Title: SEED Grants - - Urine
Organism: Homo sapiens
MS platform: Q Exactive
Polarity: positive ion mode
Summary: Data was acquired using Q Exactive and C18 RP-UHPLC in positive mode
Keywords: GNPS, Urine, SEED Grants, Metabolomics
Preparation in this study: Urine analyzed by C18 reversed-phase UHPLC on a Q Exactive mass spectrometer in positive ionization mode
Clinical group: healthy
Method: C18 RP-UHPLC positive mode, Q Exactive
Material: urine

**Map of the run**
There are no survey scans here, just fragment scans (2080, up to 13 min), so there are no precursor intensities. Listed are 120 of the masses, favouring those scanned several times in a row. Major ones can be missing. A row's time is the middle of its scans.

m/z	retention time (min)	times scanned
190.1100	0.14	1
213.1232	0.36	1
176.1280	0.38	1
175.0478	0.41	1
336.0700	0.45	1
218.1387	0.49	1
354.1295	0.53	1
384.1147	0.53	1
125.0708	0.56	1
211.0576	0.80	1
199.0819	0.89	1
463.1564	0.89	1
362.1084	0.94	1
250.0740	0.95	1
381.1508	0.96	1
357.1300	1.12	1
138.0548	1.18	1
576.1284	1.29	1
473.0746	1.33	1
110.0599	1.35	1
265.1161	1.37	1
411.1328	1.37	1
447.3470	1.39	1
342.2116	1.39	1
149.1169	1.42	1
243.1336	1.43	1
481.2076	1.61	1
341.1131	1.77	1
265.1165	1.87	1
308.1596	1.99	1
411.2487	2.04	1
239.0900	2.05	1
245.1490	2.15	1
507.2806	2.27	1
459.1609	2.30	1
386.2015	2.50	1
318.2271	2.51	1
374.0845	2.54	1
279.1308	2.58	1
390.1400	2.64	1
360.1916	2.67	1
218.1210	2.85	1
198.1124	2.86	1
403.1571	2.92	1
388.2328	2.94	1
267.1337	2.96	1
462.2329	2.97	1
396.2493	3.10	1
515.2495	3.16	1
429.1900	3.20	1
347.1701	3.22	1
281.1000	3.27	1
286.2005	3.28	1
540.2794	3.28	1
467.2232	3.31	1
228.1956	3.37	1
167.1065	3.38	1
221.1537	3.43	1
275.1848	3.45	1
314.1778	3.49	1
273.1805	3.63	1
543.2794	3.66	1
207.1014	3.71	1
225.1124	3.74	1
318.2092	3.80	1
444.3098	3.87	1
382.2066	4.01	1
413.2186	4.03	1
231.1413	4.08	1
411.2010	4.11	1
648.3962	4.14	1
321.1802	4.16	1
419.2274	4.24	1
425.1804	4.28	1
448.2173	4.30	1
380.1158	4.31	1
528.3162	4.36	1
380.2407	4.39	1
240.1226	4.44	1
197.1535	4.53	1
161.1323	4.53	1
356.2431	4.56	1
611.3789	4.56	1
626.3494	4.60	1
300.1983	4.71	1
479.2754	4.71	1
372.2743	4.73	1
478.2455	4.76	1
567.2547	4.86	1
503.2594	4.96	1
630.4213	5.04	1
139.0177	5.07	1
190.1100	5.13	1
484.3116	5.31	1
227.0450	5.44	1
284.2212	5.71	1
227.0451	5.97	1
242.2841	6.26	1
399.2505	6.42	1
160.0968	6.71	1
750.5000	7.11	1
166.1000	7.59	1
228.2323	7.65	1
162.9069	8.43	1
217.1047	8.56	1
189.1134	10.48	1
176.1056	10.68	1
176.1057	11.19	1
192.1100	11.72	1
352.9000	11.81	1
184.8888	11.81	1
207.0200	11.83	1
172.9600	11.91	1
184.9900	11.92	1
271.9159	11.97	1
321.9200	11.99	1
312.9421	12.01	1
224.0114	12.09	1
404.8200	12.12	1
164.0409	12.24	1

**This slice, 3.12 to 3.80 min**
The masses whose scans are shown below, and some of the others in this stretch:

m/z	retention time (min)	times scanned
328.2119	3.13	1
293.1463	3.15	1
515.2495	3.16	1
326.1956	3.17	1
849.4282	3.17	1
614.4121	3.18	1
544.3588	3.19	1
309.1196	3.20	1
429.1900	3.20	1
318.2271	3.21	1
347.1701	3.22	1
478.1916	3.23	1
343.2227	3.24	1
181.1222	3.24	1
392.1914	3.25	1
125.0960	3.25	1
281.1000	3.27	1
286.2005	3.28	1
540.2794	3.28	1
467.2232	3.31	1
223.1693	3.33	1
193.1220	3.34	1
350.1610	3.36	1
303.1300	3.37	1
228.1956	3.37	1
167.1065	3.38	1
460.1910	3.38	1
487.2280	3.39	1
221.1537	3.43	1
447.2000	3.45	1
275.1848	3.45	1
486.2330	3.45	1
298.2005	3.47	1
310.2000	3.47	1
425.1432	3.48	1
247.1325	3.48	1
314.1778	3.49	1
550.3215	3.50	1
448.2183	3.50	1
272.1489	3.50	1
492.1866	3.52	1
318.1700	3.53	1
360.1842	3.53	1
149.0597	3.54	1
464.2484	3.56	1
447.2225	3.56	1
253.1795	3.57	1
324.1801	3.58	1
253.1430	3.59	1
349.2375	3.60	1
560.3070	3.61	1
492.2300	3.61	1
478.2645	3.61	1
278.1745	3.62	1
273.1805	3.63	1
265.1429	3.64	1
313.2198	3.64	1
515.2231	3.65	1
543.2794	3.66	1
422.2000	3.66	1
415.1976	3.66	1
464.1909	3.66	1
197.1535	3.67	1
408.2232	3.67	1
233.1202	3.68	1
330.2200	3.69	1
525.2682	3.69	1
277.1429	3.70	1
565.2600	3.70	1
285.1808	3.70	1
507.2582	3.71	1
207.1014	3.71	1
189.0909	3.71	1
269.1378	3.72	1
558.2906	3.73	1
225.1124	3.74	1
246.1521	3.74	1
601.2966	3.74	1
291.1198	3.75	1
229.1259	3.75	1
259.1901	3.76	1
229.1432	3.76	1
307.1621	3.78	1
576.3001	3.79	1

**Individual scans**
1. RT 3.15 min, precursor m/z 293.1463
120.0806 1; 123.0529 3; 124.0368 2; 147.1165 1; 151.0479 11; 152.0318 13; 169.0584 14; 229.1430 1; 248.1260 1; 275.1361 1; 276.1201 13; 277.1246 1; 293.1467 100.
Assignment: Losses from the precursor: NH3 to 276.1201. Peaks explained: 276.1201 C13H19NNaO4+, 169.0584 C5H10N2NaO3+. A weak lead: FA 8:1 amide of glutamine, C13H22N2O4, [M+Na]+. Confidence 0.57.

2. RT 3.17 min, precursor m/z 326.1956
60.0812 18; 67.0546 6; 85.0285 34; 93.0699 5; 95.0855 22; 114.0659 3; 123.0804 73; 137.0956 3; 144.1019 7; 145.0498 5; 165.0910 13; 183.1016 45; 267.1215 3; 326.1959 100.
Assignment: Assigned product ions: 183.1016 C10H15O3+, 165.0910 C10H13O2+, 123.0804 C8H11O+, 95.0855 C7H11+, 85.0285 C4H5O2+, 60.0812 C3H10N+. Level 3: CAR 10:3;O | C17H27NO5 | [M+H]+.

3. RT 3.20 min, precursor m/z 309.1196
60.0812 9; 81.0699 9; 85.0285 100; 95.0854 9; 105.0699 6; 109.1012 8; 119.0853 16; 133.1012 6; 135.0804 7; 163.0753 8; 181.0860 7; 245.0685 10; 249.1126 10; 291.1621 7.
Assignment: Comes out with scan 1, and together they fit one molecule, C13H22N2O4, as [M+Na]+ there and [M+K]+ here. From this scan alone: Low-mass fragments fit 119.0853 C9H11+, 95.0854 C7H11+, 85.0285 C4H5O2+, 81.0699 C6H9+, 60.0812 C3H10N+. Commonly read as 85.0285 (the acylcarnitine marker), though other structures fit.

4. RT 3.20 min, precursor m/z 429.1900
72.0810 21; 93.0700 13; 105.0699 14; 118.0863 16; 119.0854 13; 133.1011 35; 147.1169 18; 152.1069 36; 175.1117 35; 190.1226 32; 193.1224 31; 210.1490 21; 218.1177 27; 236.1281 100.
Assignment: Low-mass fragments fit 152.1069 C9H14NO+, 147.1169 C11H15+, 133.1011 C10H13+, 118.0863 C5H12NO2+, 72.0810 C4H10N+.

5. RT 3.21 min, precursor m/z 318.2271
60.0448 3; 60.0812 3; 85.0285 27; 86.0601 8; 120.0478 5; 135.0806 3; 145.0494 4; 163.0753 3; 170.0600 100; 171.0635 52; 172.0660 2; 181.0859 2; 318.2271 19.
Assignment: Ion formula probably C16H32NO5+.

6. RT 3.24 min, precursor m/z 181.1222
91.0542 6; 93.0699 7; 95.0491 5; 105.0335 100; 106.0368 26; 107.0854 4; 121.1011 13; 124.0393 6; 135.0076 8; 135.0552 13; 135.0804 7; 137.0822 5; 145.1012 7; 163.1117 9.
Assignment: Losses from the precursor: C2H4O2 to 121.1011. Assigned ions: 163.1117 C11H15O+, 145.1012 C11H13+, 121.1011 C9H13+. Composition C11H17O2+; not identified further. Some main peaks are unassigned, so the spectrum may be mixed.

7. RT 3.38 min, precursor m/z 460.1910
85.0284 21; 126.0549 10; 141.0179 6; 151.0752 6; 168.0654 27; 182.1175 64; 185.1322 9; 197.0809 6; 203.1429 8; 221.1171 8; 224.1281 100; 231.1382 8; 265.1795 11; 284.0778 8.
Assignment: Low-mass fragments fit 168.0654 C8H10NO3+, 126.0549 C6H8NO2+, 85.0284 C4H5O2+. Formula candidates: C19H30N3O10+ 0.15.

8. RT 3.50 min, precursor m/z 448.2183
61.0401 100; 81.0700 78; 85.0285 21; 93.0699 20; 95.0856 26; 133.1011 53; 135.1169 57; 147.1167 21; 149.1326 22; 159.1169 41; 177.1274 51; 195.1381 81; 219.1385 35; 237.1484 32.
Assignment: Low-mass fragments fit 159.1169 C12H15+, 135.1169 C10H15+, 133.1011 C10H13+, 95.0856 C7H11+, 81.0700 C6H9+.

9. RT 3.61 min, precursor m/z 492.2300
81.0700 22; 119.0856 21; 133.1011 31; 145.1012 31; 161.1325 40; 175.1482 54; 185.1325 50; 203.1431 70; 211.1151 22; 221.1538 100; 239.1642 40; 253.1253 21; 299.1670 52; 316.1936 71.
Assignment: Low-mass fragments fit 161.1325 C12H17+, 145.1012 C11H13+, 133.1011 C10H13+, 119.0856 C9H11+, 81.0700 C6H9+.

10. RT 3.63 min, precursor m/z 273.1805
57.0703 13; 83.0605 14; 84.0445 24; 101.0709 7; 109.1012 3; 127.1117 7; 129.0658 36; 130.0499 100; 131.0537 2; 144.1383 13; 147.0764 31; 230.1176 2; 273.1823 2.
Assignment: Assigned ions: 130.0499 C5H8NO3+, 129.0658 C5H9N2O2+. [M+H]+ of C13H24N2O4; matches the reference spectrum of CCCCCCCC(=O)NC(CCC(N)=O)C(=O)O.

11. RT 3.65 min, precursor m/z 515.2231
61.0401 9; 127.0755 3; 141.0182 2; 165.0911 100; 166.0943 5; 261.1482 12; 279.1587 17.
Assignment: Formula candidates: C23H35N2O11+ 0.44.

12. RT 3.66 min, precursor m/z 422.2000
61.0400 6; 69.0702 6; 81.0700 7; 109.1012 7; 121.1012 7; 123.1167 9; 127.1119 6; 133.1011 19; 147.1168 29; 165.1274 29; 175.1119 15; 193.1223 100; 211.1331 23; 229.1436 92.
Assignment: Assigned product ions: 229.1436 C12H21O4+, 193.1223 C12H17O2+, 147.1168 C11H15+. Ion C18H32NO10+, likely [M+NH4]+ of C18H28O10; structure open. Confidence 0.98.

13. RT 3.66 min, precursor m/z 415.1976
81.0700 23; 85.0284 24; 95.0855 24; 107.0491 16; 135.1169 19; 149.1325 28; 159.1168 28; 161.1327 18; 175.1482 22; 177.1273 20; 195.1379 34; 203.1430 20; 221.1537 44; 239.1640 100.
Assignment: Ion formula probably C20H31O9+. A better scan would help confirm this. Confidence 0.58.

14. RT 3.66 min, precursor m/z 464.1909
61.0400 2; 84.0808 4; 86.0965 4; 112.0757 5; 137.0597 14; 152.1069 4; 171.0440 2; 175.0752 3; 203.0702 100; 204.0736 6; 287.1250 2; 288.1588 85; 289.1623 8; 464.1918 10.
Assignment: Ion C23H30NO9+, likely [M+H]+ of C23H29NO9; structure open. Confidence 0.98.
Structure candidates for C23H29NO9 [M+H]+, most likely first:
- COc1cc(C=CC=CC(=O)N2CCCCC2)ccc1OC1OC(C(=O)O)C(O)C(O)C1O (in silico) (21%)
- COc1ccc(C=CC=CC(=O)N2CCCCC2)cc1OC1OC(C(=O)O)C(O)C(O)C1O (in silico) (3%)
- something else (76%)

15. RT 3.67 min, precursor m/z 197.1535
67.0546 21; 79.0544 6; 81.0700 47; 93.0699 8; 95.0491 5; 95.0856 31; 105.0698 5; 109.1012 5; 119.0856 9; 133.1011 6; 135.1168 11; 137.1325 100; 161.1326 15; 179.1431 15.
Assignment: Assigned product ions: 137.1325 C10H17+, 81.0700 C6H9+. Composition C12H21O2+; not identified further. Confidence 1.00.

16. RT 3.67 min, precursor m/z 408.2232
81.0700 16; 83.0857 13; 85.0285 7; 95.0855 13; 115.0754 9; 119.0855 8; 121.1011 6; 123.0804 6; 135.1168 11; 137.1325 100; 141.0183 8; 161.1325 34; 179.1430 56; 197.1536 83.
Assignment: Ion C18H34NO9+, likely [M+NH4]+ of C18H30O9; structure open. Confidence 0.96.

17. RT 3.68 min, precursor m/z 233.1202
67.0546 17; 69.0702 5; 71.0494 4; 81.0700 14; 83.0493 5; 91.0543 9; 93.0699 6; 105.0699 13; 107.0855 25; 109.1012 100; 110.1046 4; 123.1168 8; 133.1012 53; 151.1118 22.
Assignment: Formula candidates: C11H21O3S+ 0.81. If C11H21O3S+: assigned ions: 151.1118 C10H15O+, 133.1012 C10H13+, 109.1012 C8H13+, 107.0855 C8H11+.

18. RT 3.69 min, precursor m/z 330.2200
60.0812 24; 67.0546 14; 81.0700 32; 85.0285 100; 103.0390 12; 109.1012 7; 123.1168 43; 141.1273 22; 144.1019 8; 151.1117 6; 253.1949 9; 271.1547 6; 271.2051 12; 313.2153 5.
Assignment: Low-mass fragments fit 141.1273 C9H17O+, 123.1168 C9H15+, 85.0285 C4H5O2+, 81.0700 C6H9+, 60.0812 C3H10N+. Commonly read as 85.0285 (the acylcarnitine marker), though other structures fit.

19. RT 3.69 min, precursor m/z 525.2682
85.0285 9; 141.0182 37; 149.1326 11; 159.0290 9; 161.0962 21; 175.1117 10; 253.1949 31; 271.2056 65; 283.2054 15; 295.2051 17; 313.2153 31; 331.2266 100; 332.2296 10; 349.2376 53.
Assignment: Losses from the precursor: C6H8O6 to 349.2376. Fragment formulas: 349.2376 C21H33O4+, 331.2266 C21H31O3+, 313.2153 C21H29O2+, 271.2056 C19H27O+, 253.1949 C19H25+, 141.0182 C6H5O4+. Tentatively CC12CC(=O)C3C(CCC4CC(O)CCC43C)C1CCC2C(=O)COC1OC(C(=O)O)C(O)C(O)C1O or a related isomer (C27H40O10, [M+H]+). Confidence 0.50.
Structure candidates for C27H40O10 [M+H]+, most likely first:
- CC12CC(=O)C3C(CCC4CC(O)CCC43C)C1CCC2C(=O)COC1OC(C(=O)O)C(O)C(O)C1O (28%)
- something else (72%)

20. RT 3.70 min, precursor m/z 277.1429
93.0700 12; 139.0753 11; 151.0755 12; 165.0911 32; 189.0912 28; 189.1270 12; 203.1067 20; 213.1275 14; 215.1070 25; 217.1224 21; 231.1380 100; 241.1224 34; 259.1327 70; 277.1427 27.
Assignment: Fragments: 259.1327 C16H19O3+, 241.1224 C16H17O2+, 231.1380 C15H19O2+, 165.0911 C10H13O2+. Composition C16H21O4+; not identified further. Confidence 1.00.

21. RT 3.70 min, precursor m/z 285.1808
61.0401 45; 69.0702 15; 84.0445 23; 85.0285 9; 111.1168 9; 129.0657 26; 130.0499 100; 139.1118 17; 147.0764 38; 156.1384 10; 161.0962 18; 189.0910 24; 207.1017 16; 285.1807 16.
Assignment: Fragments: 189.0910 C12H13O2+, 161.0962 C11H13O+, 147.0764 C5H11N2O3+, 130.0499 C5H8NO3+, 129.0657 C5H9N2O2+, 84.0445 C4H6NO+. Composition C14H25N2O4+; not identified further. Confidence 1.00.

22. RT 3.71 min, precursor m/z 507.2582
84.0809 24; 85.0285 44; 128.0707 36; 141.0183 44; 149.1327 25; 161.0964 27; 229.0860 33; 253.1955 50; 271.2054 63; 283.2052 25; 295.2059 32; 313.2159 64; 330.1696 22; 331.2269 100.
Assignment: Losses from the precursor: C6H8O6 to 331.2269. Low-mass fragments fit 149.1327 C11H17+, 141.0183 C6H5O4+, 128.0707 C6H10NO2+, 85.0285 C4H5O2+, 84.0809 C5H10N+. Commonly read as 84.0809 (lysine or pipecolate immonium), though other structures fit.

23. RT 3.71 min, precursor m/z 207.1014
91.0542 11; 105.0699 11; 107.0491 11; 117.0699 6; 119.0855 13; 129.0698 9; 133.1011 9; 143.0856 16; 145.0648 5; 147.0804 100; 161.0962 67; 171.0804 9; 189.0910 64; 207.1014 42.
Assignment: Assigned ions: 189.0910 C12H13O2+, 161.0962 C11H13O+, 147.0804 C10H11O+, 143.0856 C11H11+, 119.0855 C9H11+, 107.0491 C7H7O+. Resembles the [M+H]+ spectrum of 7,8-dihydroxy-3,5,7-trimethyl-8H-isochromen-6-one (CC1=CC2=C(C)C(=O)C(C)(O)C(O)C2=CO1, m/z 223.0965); the precursor differs by -O. So [M+H]+ of C12H14O3. Most simply one oxygen fewer (a deoxy form), position undetermined. Treat the relationship as a lead only.

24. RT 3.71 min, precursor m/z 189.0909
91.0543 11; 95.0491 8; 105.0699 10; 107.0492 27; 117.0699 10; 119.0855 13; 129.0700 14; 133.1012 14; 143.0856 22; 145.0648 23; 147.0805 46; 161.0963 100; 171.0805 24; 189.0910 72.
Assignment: Appears at about the same time as scan 23, and together they fit one molecule, C12H14O3, as [M+H]+ there and [M+H-H2O]+ here. That would make the ion C12H13O2+.

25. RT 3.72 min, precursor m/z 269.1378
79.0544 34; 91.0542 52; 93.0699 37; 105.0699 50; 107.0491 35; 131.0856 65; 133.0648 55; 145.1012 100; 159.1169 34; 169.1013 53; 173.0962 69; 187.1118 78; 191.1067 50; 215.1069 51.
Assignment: Fragment formulas: 187.1118 C13H15O+, 145.1012 C11H13+. Composition C14H21O5+; not identified further. Confidence 1.00.

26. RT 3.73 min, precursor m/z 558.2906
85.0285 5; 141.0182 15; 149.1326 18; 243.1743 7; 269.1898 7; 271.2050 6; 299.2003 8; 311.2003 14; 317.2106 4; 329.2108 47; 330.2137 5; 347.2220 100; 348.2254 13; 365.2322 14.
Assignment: Fragment formulas: 365.2322 C21H33O5+, 347.2220 C21H31O4+, 329.2108 C21H29O3+, 299.2003 C20H27O2+, 149.1326 C11H17+, 141.0182 C6H5O4+. Ion C27H44NO11+, likely [M+NH4]+ of C27H40O11; structure open. Confidence 0.95.
Structure candidates for C27H40O11 [M+NH4]+, most likely first:
- CC12CCC(OC3OC(C(=O)O)C(O)C(O)C3O)CC1CCC1C2C(=O)CC2(C)C1CCC2(O)C(=O)CO (30%)
- CC12CCC(O)CC1CCC1C2C(=O)CC2(C)C1CCC2(O)C(=O)COC1OC(C(=O)O)C(O)C(O)C1O (19%)
- something else (51%)

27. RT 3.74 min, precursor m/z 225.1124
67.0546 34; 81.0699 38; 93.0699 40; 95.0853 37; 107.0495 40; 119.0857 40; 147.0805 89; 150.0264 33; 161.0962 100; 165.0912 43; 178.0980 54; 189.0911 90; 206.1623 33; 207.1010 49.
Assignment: Peaks explained: 189.0911 C12H13O2+, 161.0962 C11H13O+. Ion C12H17O4+, likely [M+H]+ of C12H16O4; structure open. Confidence 0.97.

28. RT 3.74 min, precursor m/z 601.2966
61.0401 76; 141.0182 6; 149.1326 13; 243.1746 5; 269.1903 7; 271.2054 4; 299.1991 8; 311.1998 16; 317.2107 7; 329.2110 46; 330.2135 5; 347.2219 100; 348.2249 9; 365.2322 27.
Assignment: Low-mass fragments fit 149.1326 C11H17+. Formula candidates: C28H45N2O12+ 0.24.

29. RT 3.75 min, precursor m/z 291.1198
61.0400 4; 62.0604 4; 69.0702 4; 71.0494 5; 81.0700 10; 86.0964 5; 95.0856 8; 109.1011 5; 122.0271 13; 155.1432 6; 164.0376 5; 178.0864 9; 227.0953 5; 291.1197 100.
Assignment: Low-mass fragments fit 155.1432 C10H19O+, 95.0856 C7H11+, 86.0964 C5H12N+, 81.0700 C6H9+, 71.0494 C4H7O+. Commonly read as 86.0964 (leucine or isoleucine immonium), though other structures fit.

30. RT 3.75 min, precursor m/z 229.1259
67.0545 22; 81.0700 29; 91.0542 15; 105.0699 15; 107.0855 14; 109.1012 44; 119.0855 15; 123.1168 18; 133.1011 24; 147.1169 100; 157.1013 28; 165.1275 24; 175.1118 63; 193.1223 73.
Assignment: Low-mass fragments fit 165.1275 C11H17O+, 123.1168 C9H15+, 109.1012 C8H13+, 81.0700 C6H9+, 67.0545 C5H7+.

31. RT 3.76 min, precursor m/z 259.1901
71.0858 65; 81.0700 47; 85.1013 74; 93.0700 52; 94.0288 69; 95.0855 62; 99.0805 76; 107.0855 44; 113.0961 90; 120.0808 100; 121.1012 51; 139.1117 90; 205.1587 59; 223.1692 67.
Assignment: Losses from the precursor: 2 H2O to 223.1692, 3 H2O to 205.1587. Low-mass fragments fit 139.1117 C9H15O+, 120.0808 C8H10N+, 113.0961 C7H13O+, 99.0805 C6H11O+, 85.1013 C6H13+. Commonly read as 120.0808 (phenylalanine immonium), though other structures fit.

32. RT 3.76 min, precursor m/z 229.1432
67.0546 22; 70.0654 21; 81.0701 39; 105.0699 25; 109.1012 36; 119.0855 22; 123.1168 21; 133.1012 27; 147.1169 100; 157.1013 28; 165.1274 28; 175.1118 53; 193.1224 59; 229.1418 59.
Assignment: Losses from the precursor: 2 H2O to 193.1224, 3 H2O to 175.1118, CH2O2 + H2O to 165.1274. Low-mass fragments fit 165.1274 C11H17O+, 123.1168 C9H15+, 109.1012 C8H13+, 81.0701 C6H9+, 67.0546 C5H7+.

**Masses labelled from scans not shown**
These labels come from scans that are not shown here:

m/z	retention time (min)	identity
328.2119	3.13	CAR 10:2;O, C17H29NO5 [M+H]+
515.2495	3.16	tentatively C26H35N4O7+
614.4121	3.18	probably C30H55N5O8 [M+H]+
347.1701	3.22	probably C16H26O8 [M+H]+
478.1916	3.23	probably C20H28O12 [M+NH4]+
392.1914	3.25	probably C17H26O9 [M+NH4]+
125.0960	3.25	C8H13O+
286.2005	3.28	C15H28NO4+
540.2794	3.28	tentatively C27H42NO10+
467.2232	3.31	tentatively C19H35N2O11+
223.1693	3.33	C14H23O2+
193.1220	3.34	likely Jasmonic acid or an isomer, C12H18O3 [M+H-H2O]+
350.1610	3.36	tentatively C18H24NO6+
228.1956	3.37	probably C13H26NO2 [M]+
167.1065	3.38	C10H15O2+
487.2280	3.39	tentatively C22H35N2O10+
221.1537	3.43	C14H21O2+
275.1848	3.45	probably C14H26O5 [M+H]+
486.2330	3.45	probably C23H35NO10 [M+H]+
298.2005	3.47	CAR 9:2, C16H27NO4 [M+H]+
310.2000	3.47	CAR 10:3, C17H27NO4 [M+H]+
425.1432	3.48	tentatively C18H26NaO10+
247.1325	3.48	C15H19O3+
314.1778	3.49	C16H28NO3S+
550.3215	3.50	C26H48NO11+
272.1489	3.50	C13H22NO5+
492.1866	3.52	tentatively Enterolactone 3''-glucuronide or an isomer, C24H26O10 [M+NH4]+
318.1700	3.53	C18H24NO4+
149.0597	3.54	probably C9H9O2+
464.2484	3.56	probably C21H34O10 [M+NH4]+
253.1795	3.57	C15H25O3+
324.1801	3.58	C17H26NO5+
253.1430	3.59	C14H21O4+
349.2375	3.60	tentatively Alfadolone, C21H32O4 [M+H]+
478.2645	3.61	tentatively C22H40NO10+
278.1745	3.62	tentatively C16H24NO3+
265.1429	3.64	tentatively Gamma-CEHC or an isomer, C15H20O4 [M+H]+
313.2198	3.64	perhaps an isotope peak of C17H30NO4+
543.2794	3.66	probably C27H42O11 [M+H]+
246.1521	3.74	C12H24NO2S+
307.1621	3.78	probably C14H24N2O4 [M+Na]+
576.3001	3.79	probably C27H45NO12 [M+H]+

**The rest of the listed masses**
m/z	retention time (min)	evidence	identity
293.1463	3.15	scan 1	tentatively FA 8:1 amide of glutamine, C13H22N2O4 [M+Na]+
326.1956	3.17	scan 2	CAR 10:3;O, C17H27NO5 [M+H]+
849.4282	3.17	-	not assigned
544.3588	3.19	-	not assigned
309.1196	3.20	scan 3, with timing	probably [M+K]+ of the molecule that gives 293.1463 (tentatively FA 8:1 amide of glutamine)
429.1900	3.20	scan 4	not assigned
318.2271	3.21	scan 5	tentatively C16H32NO5+
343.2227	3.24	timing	probably [M+NH4]+ of the molecule that gives 326.1956 (CAR 10:3;O)
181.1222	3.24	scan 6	probably C11H17O2+ (the spectrum may be mixed)
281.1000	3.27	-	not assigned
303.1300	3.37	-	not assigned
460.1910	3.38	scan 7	not assigned
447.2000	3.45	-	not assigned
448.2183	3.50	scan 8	not assigned
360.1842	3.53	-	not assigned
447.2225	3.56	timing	probably [M+H]+ of the molecule that gives 464.2484 (C21H34O10)
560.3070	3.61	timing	probably [M+NH4]+ of the molecule that gives 543.2794 (C27H42O11)
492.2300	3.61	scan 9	not assigned
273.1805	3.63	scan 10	putatively CCCCCCCC(=O)NC(CCC(N)=O)C(=O)O, C13H24N2O4 [M+H]+
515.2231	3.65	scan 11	not assigned
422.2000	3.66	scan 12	probably C18H28O10 [M+NH4]+
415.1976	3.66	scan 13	tentatively C20H31O9+
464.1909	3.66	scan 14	probably C23H29NO9 [M+H]+
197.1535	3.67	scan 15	C12H21O2+
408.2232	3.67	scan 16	probably C18H30O9 [M+NH4]+
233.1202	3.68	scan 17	not assigned
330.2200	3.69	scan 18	not assigned
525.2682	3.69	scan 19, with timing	tentatively CC12CC(=O)C3C(CCC4CC(O)CCC43C)C1CCC2C(=O)COC1OC(C(=O)O)C(O)C(O)C1O or an isomer, C27H40O10 [M+H]+, though it may just be [M+H-H2O]+ of the molecule that gives 543.2794 (C27H42O11)
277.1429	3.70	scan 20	C16H21O4+
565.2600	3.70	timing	probably [M+Na]+ of the molecule that gives 543.2794 (C27H42O11)
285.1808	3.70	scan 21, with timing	probably [M+H]+ of the molecule that gives 307.1621 (C14H24N2O4)
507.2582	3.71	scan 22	not assigned
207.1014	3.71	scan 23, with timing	probably [M+H-H2O]+ of the molecule that gives 225.1124 (C12H16O4)
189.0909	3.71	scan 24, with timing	probably [M+H-2H2O]+ of the molecule that gives 225.1124 (C12H16O4)
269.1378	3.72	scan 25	C14H21O5+
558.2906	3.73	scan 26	probably C27H40O11 [M+NH4]+
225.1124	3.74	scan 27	probably C12H16O4 [M+H]+
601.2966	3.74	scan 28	not assigned
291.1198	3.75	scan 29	not assigned
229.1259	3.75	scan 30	not assigned
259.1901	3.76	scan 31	not assigned
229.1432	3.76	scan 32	not assigned

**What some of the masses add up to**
- At 3.15 min, 2 masses probably come from one molecule, tentatively FA 8:1 amide of glutamine (C13H22N2O4): 293.1463 [M+Na]+ and 309.1196 [M+K]+.
- At 3.17 min, 2 masses probably come from one molecule, CAR 10:3;O (C17H27NO5): 326.1956 [M+H]+ and 343.2227 [M+NH4]+.
- At 3.56 min, 2 masses probably come from one molecule, C21H34O10: 464.2484 [M+NH4]+ and 447.2225 [M+H]+.
- At 3.66 min, 3 masses probably come from one molecule, C27H42O11: 543.2794 [M+H]+, 565.2600 [M+Na]+ and 560.3070 [M+NH4]+.
- At 3.74 min, 3 masses probably come from one molecule, C12H16O4: 225.1124 [M+H]+, 207.1014 [M+H-H2O]+ and 189.0909 [M+H-2H2O]+.
- At 3.78 min, 2 masses probably come from one molecule, C14H24N2O4: 307.1621 [M+Na]+ and 285.1808 [M+H]+.